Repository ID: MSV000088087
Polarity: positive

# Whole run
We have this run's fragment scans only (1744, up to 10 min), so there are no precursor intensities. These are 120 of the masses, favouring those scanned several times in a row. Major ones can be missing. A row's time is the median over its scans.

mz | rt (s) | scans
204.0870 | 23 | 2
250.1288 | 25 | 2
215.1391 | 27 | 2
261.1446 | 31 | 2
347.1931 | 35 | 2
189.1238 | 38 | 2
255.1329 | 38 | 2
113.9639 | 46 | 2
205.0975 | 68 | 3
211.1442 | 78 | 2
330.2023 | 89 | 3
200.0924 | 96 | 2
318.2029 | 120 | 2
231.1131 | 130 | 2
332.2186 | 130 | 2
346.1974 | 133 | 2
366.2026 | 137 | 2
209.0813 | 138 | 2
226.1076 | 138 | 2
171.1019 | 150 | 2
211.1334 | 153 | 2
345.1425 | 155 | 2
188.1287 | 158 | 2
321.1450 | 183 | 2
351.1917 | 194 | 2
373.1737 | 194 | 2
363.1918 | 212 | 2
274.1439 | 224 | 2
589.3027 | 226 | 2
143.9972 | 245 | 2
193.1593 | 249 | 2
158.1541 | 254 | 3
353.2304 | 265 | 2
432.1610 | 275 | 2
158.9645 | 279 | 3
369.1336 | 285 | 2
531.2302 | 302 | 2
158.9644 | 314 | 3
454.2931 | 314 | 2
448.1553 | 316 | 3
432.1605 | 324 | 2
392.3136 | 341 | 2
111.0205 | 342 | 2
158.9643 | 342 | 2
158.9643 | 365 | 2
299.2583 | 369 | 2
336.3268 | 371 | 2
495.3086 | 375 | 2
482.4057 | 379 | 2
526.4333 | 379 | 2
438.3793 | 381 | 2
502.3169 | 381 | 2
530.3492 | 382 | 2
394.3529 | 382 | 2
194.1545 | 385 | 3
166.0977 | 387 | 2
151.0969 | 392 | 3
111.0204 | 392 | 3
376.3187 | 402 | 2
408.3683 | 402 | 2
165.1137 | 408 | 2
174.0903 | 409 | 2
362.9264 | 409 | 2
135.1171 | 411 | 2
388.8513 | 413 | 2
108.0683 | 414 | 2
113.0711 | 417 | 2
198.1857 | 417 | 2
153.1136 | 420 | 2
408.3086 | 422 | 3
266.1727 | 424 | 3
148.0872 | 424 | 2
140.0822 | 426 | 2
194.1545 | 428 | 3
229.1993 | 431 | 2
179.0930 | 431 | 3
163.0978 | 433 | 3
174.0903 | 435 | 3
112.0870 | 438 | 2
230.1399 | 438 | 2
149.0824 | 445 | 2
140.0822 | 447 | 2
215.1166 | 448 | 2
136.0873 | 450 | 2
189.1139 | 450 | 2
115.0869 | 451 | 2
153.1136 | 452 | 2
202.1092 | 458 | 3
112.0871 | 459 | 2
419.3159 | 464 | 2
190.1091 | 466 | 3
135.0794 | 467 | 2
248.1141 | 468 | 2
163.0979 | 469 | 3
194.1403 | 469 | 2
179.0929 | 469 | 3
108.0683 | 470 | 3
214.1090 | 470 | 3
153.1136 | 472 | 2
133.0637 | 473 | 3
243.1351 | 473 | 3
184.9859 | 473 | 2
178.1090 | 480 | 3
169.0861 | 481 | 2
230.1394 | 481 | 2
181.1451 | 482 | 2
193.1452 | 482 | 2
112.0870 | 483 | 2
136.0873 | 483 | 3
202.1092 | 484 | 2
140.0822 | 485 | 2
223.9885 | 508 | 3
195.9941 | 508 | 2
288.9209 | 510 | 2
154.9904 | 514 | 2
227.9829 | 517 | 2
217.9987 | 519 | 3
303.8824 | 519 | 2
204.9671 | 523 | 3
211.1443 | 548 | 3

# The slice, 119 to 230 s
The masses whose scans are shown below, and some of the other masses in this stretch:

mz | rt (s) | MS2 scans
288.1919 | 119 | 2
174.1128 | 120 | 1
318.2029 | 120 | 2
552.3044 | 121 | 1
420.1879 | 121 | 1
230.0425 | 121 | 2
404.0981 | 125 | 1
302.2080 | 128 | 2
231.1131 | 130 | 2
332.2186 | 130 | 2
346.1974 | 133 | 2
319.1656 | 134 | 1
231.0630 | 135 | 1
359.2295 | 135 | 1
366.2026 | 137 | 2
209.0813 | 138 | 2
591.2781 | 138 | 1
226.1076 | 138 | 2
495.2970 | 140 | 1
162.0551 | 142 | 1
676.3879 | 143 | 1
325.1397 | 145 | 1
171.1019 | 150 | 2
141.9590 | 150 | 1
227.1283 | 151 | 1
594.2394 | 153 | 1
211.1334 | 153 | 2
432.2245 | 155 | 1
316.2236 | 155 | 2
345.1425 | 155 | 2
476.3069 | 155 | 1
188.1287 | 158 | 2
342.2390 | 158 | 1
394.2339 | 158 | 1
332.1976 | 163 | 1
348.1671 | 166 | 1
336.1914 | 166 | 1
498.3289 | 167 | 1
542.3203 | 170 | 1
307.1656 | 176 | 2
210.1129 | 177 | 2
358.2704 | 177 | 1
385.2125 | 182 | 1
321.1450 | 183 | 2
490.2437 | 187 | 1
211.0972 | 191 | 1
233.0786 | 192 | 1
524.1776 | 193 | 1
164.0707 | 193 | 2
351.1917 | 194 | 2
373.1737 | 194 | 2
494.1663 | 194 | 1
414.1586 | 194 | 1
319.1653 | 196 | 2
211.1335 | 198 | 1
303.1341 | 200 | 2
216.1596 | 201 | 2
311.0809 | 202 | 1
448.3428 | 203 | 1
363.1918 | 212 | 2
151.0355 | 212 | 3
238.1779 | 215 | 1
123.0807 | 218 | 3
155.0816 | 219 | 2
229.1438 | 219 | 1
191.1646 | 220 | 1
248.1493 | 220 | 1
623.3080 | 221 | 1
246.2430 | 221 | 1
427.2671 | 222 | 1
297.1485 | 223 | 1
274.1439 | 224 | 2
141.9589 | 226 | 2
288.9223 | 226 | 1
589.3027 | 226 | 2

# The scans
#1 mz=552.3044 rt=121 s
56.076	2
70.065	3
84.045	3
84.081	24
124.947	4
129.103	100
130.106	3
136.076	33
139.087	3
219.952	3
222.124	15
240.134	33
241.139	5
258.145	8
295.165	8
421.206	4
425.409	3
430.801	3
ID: Likely formula C26H41N5O8 ([M+H]+, ion C26H42N5O8+).
Chance of each structure for C26H41N5O8 [M+H]+: CCC(C)C(NC(=O)C(Cc1ccc(O)cc1)NC(=O)C(CCCCN)NC(=O)C(N)CCC(=O)O)C(=O)O (in silico), p=0.06; CC(C)CC(NC(=O)C(Cc1ccc(O)cc1)NC(=O)C(CCCCN)NC(=O)C(N)CCC(=O)O)C(=O)O (in silico), p=0.05; other, p=0.89
Annotated peaks: 84.081 C5H10N+; 129.103 C6H13N2O+; 136.076 C8H10NO+; 222.124 C11H16N3O2+; 240.134 C11H18N3O3+; 258.145 C11H20N3O4+; 295.165 C15H23N2O4+

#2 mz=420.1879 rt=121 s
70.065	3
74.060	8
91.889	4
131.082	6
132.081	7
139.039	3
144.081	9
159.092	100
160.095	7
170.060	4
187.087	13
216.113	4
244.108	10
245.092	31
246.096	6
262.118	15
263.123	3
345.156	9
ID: Likely formula C19H25N5O6 ([M+H]+, ion C19H26N5O6+).
Chance of each structure for C19H25N5O6 [M+H]+: CC(O)C(N)C(=O)NCC(=O)NC(Cc1c[nH]c2ccccc12)C(=O)NCC(=O)O (in silico), p=0.08; CC(O)C(NC(=O)CN)C(=O)NC(Cc1c[nH]c2ccccc12)C(=O)NCC(=O)O (in silico), p=0.03; other, p=0.89
Annotated peaks: 74.060 C3H8NO+; 131.082 C5H11N2O2+; 132.081 C9H10N+; 144.081 C10H10N+; 159.092 C10H11N2+; 170.060 C11H8NO+; 187.087 C11H11N2O+; 216.113 C12H14N3O+; 244.108 C13H14N3O2+; 245.092 C13H13N2O3+; 345.156 C17H21N4O4+ (loss of C2H5NO2)

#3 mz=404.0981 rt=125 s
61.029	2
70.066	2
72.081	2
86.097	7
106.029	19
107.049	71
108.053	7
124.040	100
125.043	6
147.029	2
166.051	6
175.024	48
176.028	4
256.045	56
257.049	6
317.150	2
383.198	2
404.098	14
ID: Fragments with one fitting formula: 124.040 C6H6NO2+, 107.049 C7H7O+, 86.097 C5H12N+. Candidate ion formulas, none certain: C11H24N3O9P2+ 0.18.

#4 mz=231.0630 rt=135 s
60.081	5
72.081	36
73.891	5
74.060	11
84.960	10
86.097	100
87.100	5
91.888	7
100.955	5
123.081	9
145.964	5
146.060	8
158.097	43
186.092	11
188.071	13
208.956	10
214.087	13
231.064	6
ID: Fragments with one fitting formula: 123.081 C8H11O+, 86.097 C5H12N+, 74.060 C3H8NO+, 72.081 C4H10N+.

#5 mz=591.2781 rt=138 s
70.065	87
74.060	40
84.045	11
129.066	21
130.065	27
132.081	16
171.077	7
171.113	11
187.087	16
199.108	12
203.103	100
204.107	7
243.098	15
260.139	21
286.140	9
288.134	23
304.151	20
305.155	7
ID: Likely formula C27H38N6O9 ([M+H]+, ion C27H39N6O9+).
Annotated peaks: 70.065 C4H8N+; 74.060 C3H8NO+; 84.045 C4H6NO+; 129.066 C5H9N2O2+; 130.065 C9H8N+; 132.081 C9H10N+; 171.077 C7H11N2O3+; 171.113 C8H15N2O2+; 187.087 C11H11N2O+; 199.108 C9H15N2O3+; 203.103 C8H15N2O4+; 243.098 C10H15N2O5+; 260.139 C14H18N3O2+; 286.140 C12H20N3O5+; 288.134 C15H18N3O3+; 304.151 C12H22N3O6+

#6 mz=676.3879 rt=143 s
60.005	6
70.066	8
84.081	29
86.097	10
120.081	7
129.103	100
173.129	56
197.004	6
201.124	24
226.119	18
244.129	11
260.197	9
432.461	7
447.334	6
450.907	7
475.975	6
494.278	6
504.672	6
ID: Fragments with one fitting formula: 173.129 C8H17N2O2+, 129.103 C6H13N2O+, 120.081 C8H10N+, 86.097 C5H12N+, 84.081 C5H10N+, 70.066 C4H8N+.

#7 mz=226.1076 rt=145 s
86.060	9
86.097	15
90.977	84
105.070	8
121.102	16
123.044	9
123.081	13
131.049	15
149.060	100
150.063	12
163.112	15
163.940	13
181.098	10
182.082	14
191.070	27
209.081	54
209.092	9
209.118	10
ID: Likely 5-(3,4-Dihydroxybenzyl)-4,5-dihydrofuran-2(3H)-one, O=C1CCC(Cc2ccc(O)c(O)c2)O1 or a close isomer (C11H12O4, [M+NH4]+).
Chance of each structure for C11H12O4 [M+NH4]+: 5-(3,4-Dihydroxybenzyl)-4,5-dihydrofuran-2(3H)-one, O=C1CCC(Cc2ccc(O)c(O)c2)O1, p=0.44; other, p=0.56
Annotated peaks: 105.070 C8H9+; 121.102 C9H13+; 123.044 C7H7O2+; 123.081 C8H11O+; 131.049 C9H7O+; 149.060 C9H9O2+ (loss of C2H7NO2); 182.082 C9H12NO3+ (loss of C2H4O); 191.070 C11H11O3+ (loss of H2O + NH3); 209.081 C11H13O4+ (loss of NH3)

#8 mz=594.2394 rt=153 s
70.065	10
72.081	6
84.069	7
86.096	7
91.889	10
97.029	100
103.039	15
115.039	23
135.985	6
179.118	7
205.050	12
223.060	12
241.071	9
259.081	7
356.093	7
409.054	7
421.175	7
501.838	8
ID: Likely formula C25H36O15 ([M+NH4]+, ion C25H40NO15+). A better scan would help confirm this.
Annotated peaks: 97.029 C5H5O2+; 103.039 C4H7O3+; 115.039 C5H7O3+; 205.050 C11H9O4+; 223.060 C11H11O5+; 241.071 C11H13O6+; 259.081 C11H15O7+

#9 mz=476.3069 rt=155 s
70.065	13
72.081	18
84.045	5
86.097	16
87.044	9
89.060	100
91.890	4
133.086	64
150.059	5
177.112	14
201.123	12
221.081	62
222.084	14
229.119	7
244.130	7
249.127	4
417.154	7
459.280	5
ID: Likely decaethylene glycol, OCCOCCOCCOCCOCCOCCOCCOCCOCCOCCO (C20H42O11, [M+NH4]+).
Chance of each structure for C20H42O11 [M+NH4]+: decaethylene glycol, OCCOCCOCCOCCOCCOCCOCCOCCOCCOCCO, p=0.85; other, p=0.15
Annotated peaks: 87.044 C4H7O2+; 89.060 C4H9O2+ (*CCOCCO); 133.086 C6H13O3+ (*CCOCCOCCO); 177.112 C8H17O4+ (*CCOCCOCCOCCO); 221.081 C12H13O4+; 249.127 C18H17O+; 459.280 C20H43O11+ (loss of NH3)

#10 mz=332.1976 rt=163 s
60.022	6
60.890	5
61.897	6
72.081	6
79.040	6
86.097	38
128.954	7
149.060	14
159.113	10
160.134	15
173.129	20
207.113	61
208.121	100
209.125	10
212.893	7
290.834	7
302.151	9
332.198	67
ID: Fragments with one fitting formula: 173.129 C8H17N2O2+, 160.134 C8H18NO2+, 159.113 C7H15N2O2+, 86.097 C5H12N+, 72.081 C4H10N+. Candidate ion formulas, none certain: C18H26N3O3+ 0.38.

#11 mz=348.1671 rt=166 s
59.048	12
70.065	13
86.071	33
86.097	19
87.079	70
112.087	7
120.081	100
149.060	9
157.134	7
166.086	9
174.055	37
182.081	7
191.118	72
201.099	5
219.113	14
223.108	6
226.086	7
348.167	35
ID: Candidate ion formulas, none certain: C16H22N5O4+ 0.54. Top candidate: [M+H]+ of C16H21N5O4. If C16H22N5O4+: assigned product ions: 226.086 C14H12NO2+, 223.108 C11H15N2O3+, 219.113 C12H15N2O2+, 201.099 C7H13N4O3+, 191.118 C11H15N2O+, 182.081 C9H12NO3+, 174.055 C10H8NO2+, 166.086 C9H12NO2+, 157.134 C8H17N2O+, 149.060 C9H9O2+, 120.081 C8H10N+, 112.087 C5H10N3+, 86.097 C5H12N+, 86.071 C3H8N3+, 70.065 C4H8N+.

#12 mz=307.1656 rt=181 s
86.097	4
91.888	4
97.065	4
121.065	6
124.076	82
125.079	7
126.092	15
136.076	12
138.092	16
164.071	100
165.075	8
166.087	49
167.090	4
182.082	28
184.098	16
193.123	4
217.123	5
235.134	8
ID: Tentative composition C16H23N2O4+. Another ion of the same compound would help confirm this.
Annotated peaks: 86.097 C5H12N+; 97.065 C6H9O+; 121.065 C8H9O+; 124.076 C7H10NO+; 126.092 C7H12NO+; 136.076 C8H10NO+; 138.092 C8H12NO+; 164.071 C9H10NO2+; 166.087 C9H12NO2+; 182.082 C9H12NO3+; 184.098 C9H14NO3+; 193.123 C12H17O2+; 217.123 C14H17O2+ (loss of C2H6N2O2); 235.134 C14H19O3+ (loss of C2H4N2O)

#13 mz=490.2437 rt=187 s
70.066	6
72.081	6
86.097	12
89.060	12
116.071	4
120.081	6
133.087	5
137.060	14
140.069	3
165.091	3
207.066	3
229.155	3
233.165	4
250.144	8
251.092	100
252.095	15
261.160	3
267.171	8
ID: Fragments with one fitting formula: 137.060 C8H9O2+, 133.087 C6H13O3+, 120.081 C8H10N+, 89.060 C4H9O2+, 86.097 C5H12N+, 72.081 C4H10N+, 70.066 C4H8N+.

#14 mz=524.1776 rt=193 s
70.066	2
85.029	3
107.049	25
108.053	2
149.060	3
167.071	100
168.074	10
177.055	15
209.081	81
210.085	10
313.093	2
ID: Tentative composition C24H30NO12+.
Annotated peaks: 107.049 C7H7O+; 167.071 C9H11O3+; 177.055 C10H9O3+; 209.081 C11H13O4+

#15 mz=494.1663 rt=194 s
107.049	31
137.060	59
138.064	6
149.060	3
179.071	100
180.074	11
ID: Fragments with one fitting formula: 137.060 C8H9O2+, 107.049 C7H7O+.

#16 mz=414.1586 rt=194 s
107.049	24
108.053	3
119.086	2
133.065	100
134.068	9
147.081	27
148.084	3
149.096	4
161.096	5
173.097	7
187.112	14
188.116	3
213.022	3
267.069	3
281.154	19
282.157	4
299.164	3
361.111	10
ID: Fragments with one fitting formula: 161.096 C11H13O+, 107.049 C7H7O+. Candidate ion formulas, none certain: C22H25ClN3O3+ 0.17.

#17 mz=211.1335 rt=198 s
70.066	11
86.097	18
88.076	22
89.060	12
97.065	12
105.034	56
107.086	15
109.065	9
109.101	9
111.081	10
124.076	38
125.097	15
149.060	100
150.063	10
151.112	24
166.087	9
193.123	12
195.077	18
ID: Mass differences fit H2O to 193.123, C2H4O2 to 151.112. Fragments with one fitting formula: 166.087 C9H12NO2+, 151.112 C10H15O+, 125.097 C8H13O+, 111.081 C7H11O+, 109.101 C8H13+, 109.065 C7H9O+, 107.086 C8H11+, 97.065 C6H9O+, 89.060 C4H9O2+, 88.076 C4H10NO+, 86.097 C5H12N+.

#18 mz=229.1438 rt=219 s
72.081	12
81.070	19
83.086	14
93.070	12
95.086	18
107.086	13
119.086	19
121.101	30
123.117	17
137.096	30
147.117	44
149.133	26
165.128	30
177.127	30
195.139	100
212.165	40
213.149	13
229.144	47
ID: The ion is C12H21O4+.
Annotated peaks: 81.070 C6H9+; 83.086 C6H11+; 93.070 C7H9+; 95.086 C7H11+; 107.086 C8H11+; 119.086 C9H11+; 121.101 C9H13+; 123.117 C9H15+; 137.096 C9H13O+ (loss of C3H8O3); 147.117 C11H15+; 149.133 C11H17+ (loss of CH4O4); 165.128 C11H17O+ (loss of CH2O2 + H2O); 229.144 C12H21O4+ precursor

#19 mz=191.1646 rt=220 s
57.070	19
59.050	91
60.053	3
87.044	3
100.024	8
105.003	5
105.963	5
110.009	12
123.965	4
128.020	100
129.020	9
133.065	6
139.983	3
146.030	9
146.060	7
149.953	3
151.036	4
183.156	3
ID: Likely formula C10H22O3 ([M+H]+, ion C10H23O3+). Some main peaks are unassigned, so the spectrum may be mixed.

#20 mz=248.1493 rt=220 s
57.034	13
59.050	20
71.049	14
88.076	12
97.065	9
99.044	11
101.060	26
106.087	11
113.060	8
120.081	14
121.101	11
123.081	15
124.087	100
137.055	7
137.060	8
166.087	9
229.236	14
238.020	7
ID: Likely formula C11H18O5 ([M+NH4]+, ion C11H22NO5+).
Annotated peaks: 57.034 C3H5O+; 59.050 C3H7O+; 71.049 C4H7O+; 97.065 C6H9O+; 99.044 C5H7O2+; 101.060 C5H9O2+; 113.060 C6H9O2+; 121.101 C9H13+; 123.081 C8H11O+; 137.060 C8H9O2+; 166.087 C9H12NO2+

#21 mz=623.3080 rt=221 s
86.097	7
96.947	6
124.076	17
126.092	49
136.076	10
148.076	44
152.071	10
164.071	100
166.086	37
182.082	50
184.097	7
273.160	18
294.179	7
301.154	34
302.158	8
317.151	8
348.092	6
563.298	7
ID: Tentative composition C33H43N4O8+. Another ion of the same compound would help confirm this.
Annotated peaks: 86.097 C5H12N+; 124.076 C7H10NO+; 126.092 C7H12NO+; 136.076 C8H10NO+; 148.076 C9H10NO+; 152.071 C8H10NO2+; 164.071 C9H10NO2+; 166.086 C9H12NO2+; 182.082 C9H12NO3+; 184.097 C9H14NO3+; 273.160 C16H21N2O2+

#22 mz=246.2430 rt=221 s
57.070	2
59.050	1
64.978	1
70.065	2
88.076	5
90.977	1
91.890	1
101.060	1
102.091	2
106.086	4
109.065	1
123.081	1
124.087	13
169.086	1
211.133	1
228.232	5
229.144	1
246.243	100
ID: The ion is C14H32NO2+. Likely class: Fatty Acyls.
Annotated peaks: 57.070 C4H9+; 59.050 C3H7O+; 101.060 C5H9O2+; 228.232 C14H30NO+ (loss of H2O); 246.243 C14H32NO2+ precursor

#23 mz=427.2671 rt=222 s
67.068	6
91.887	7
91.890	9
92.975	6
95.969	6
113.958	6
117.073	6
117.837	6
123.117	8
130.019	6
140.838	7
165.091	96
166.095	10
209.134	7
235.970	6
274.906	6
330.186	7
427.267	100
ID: Tentative composition C21H40NaO7+. Another ion of the same compound would help confirm this.
Annotated peaks: 123.117 C9H15+; 165.091 C10H13O2+; 427.267 C21H40NaO7+ precursor

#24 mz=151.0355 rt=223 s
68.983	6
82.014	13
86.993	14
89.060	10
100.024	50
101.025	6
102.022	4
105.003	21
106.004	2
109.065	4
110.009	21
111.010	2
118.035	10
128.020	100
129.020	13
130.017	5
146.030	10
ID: Likely magnesium adduct ion: MgC5H7N2O2+.

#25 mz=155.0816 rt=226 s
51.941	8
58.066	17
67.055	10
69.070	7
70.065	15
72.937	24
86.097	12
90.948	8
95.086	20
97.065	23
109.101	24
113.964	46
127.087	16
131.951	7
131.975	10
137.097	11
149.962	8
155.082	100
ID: The ion is C7H11N2O2+.

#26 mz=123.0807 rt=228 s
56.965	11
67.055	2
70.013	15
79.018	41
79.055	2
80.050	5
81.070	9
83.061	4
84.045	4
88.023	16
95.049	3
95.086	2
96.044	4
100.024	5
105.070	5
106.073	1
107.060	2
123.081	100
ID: Likely formula C8H10O ([M+H]+, ion C8H11O+).

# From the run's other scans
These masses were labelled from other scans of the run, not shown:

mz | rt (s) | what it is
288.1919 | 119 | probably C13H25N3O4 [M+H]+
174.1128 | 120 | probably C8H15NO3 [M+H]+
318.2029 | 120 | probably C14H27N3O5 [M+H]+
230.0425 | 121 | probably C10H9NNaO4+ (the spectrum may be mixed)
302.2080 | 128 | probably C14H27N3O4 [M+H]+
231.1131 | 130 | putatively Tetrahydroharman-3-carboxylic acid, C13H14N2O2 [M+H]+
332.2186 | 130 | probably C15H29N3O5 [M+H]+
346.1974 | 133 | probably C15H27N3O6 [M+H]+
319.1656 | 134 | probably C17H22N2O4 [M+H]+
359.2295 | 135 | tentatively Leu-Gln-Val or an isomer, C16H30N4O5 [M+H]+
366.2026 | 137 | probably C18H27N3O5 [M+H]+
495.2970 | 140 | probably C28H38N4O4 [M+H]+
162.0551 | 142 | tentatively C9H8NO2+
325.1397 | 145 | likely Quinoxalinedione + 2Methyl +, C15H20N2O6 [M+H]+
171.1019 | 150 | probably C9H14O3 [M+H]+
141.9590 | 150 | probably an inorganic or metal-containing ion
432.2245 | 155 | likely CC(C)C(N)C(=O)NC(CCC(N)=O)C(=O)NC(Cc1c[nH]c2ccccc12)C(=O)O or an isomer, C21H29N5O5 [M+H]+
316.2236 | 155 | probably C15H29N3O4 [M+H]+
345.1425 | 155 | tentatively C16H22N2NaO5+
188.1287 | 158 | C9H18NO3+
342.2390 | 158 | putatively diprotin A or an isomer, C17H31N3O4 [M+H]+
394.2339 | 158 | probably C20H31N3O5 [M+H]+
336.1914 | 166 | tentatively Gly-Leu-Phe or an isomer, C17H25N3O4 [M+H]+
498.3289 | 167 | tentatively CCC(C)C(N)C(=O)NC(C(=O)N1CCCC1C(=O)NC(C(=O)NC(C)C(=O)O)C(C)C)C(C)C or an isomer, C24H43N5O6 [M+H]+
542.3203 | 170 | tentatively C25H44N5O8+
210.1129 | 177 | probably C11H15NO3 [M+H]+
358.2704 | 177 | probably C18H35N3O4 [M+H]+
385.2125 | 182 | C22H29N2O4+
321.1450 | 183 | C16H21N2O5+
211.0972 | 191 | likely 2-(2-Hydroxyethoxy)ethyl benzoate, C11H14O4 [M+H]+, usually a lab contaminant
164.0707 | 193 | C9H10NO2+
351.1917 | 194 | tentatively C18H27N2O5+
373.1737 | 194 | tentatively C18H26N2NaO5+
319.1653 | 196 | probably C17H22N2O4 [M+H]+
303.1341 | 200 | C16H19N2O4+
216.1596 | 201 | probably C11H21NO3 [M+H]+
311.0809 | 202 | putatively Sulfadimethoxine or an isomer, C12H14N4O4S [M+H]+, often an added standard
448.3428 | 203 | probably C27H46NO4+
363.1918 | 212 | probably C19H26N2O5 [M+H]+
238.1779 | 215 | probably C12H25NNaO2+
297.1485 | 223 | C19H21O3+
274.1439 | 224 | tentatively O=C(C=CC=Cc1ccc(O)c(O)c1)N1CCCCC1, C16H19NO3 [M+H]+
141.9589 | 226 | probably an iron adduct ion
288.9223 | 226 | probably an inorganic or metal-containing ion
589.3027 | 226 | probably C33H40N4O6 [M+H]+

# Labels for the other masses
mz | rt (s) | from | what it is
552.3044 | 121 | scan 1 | probably C26H41N5O8 [M+H]+
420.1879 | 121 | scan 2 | probably C19H25N5O6 [M+H]+
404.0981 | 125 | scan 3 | unlabelled
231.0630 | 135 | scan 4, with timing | probably [M+Na]+ of the molecule that gives 226.1076 (C11H12O4)
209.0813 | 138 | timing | probably [M+H]+ of the molecule that gives 226.1076 (C11H12O4)
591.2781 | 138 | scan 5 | probably C27H38N6O9 [M+H]+
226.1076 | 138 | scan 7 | likely 5-(3,4-Dihydroxybenzyl)-4,5-dihydrofuran-2(3H)-one or an isomer, C11H12O4 [M+NH4]+
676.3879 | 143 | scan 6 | unlabelled
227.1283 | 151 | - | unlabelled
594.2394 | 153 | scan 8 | probably C25H36O15 [M+NH4]+
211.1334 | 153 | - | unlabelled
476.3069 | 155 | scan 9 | likely decaethylene glycol, C20H42O11 [M+NH4]+, usually a lab contaminant
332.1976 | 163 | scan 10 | unlabelled
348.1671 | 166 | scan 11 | unlabelled
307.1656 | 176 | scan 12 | tentatively C16H23N2O4+
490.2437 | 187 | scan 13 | unlabelled
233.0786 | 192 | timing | probably [M+Na]+ of the molecule that gives 211.0972 (likely 2-(2-Hydroxyethoxy)ethyl benzoate), usually a lab contaminant
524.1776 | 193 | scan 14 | tentatively C24H30NO12+
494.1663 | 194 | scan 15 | unlabelled
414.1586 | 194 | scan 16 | unlabelled
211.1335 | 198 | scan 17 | unlabelled
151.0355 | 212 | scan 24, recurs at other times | probably a magnesium adduct ion (perhaps background, or a peak's tail)
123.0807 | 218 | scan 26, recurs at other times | probably C8H10O [M+H]+ (perhaps background, or a peak's tail)
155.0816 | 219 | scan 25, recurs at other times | probably C7H11N2O2+ (perhaps background, or a peak's tail)
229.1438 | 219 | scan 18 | C12H21O4+
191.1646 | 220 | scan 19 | probably C10H22O3 [M+H]+ (the spectrum may be mixed)
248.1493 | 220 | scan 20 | probably C11H18O5 [M+NH4]+
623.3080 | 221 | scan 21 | tentatively C33H43N4O8+
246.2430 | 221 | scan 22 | C14H32NO2+
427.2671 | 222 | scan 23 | tentatively C21H40NaO7+

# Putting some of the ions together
- At 138 s, 3 masses probably come from one molecule, likely 5-(3,4-Dihydroxybenzyl)-4,5-dihydrofuran-2(3H)-one or an isomer (C11H12O4): 226.1076 [M+NH4]+, 209.0813 [M+H]+ and 231.0630 [M+Na]+.
- At 191 s, 2 masses probably come from one molecule, likely 2-(2-Hydroxyethoxy)ethyl benzoate (C11H14O4), usually a lab contaminant: 211.0972 [M+H]+ and 233.0786 [M+Na]+.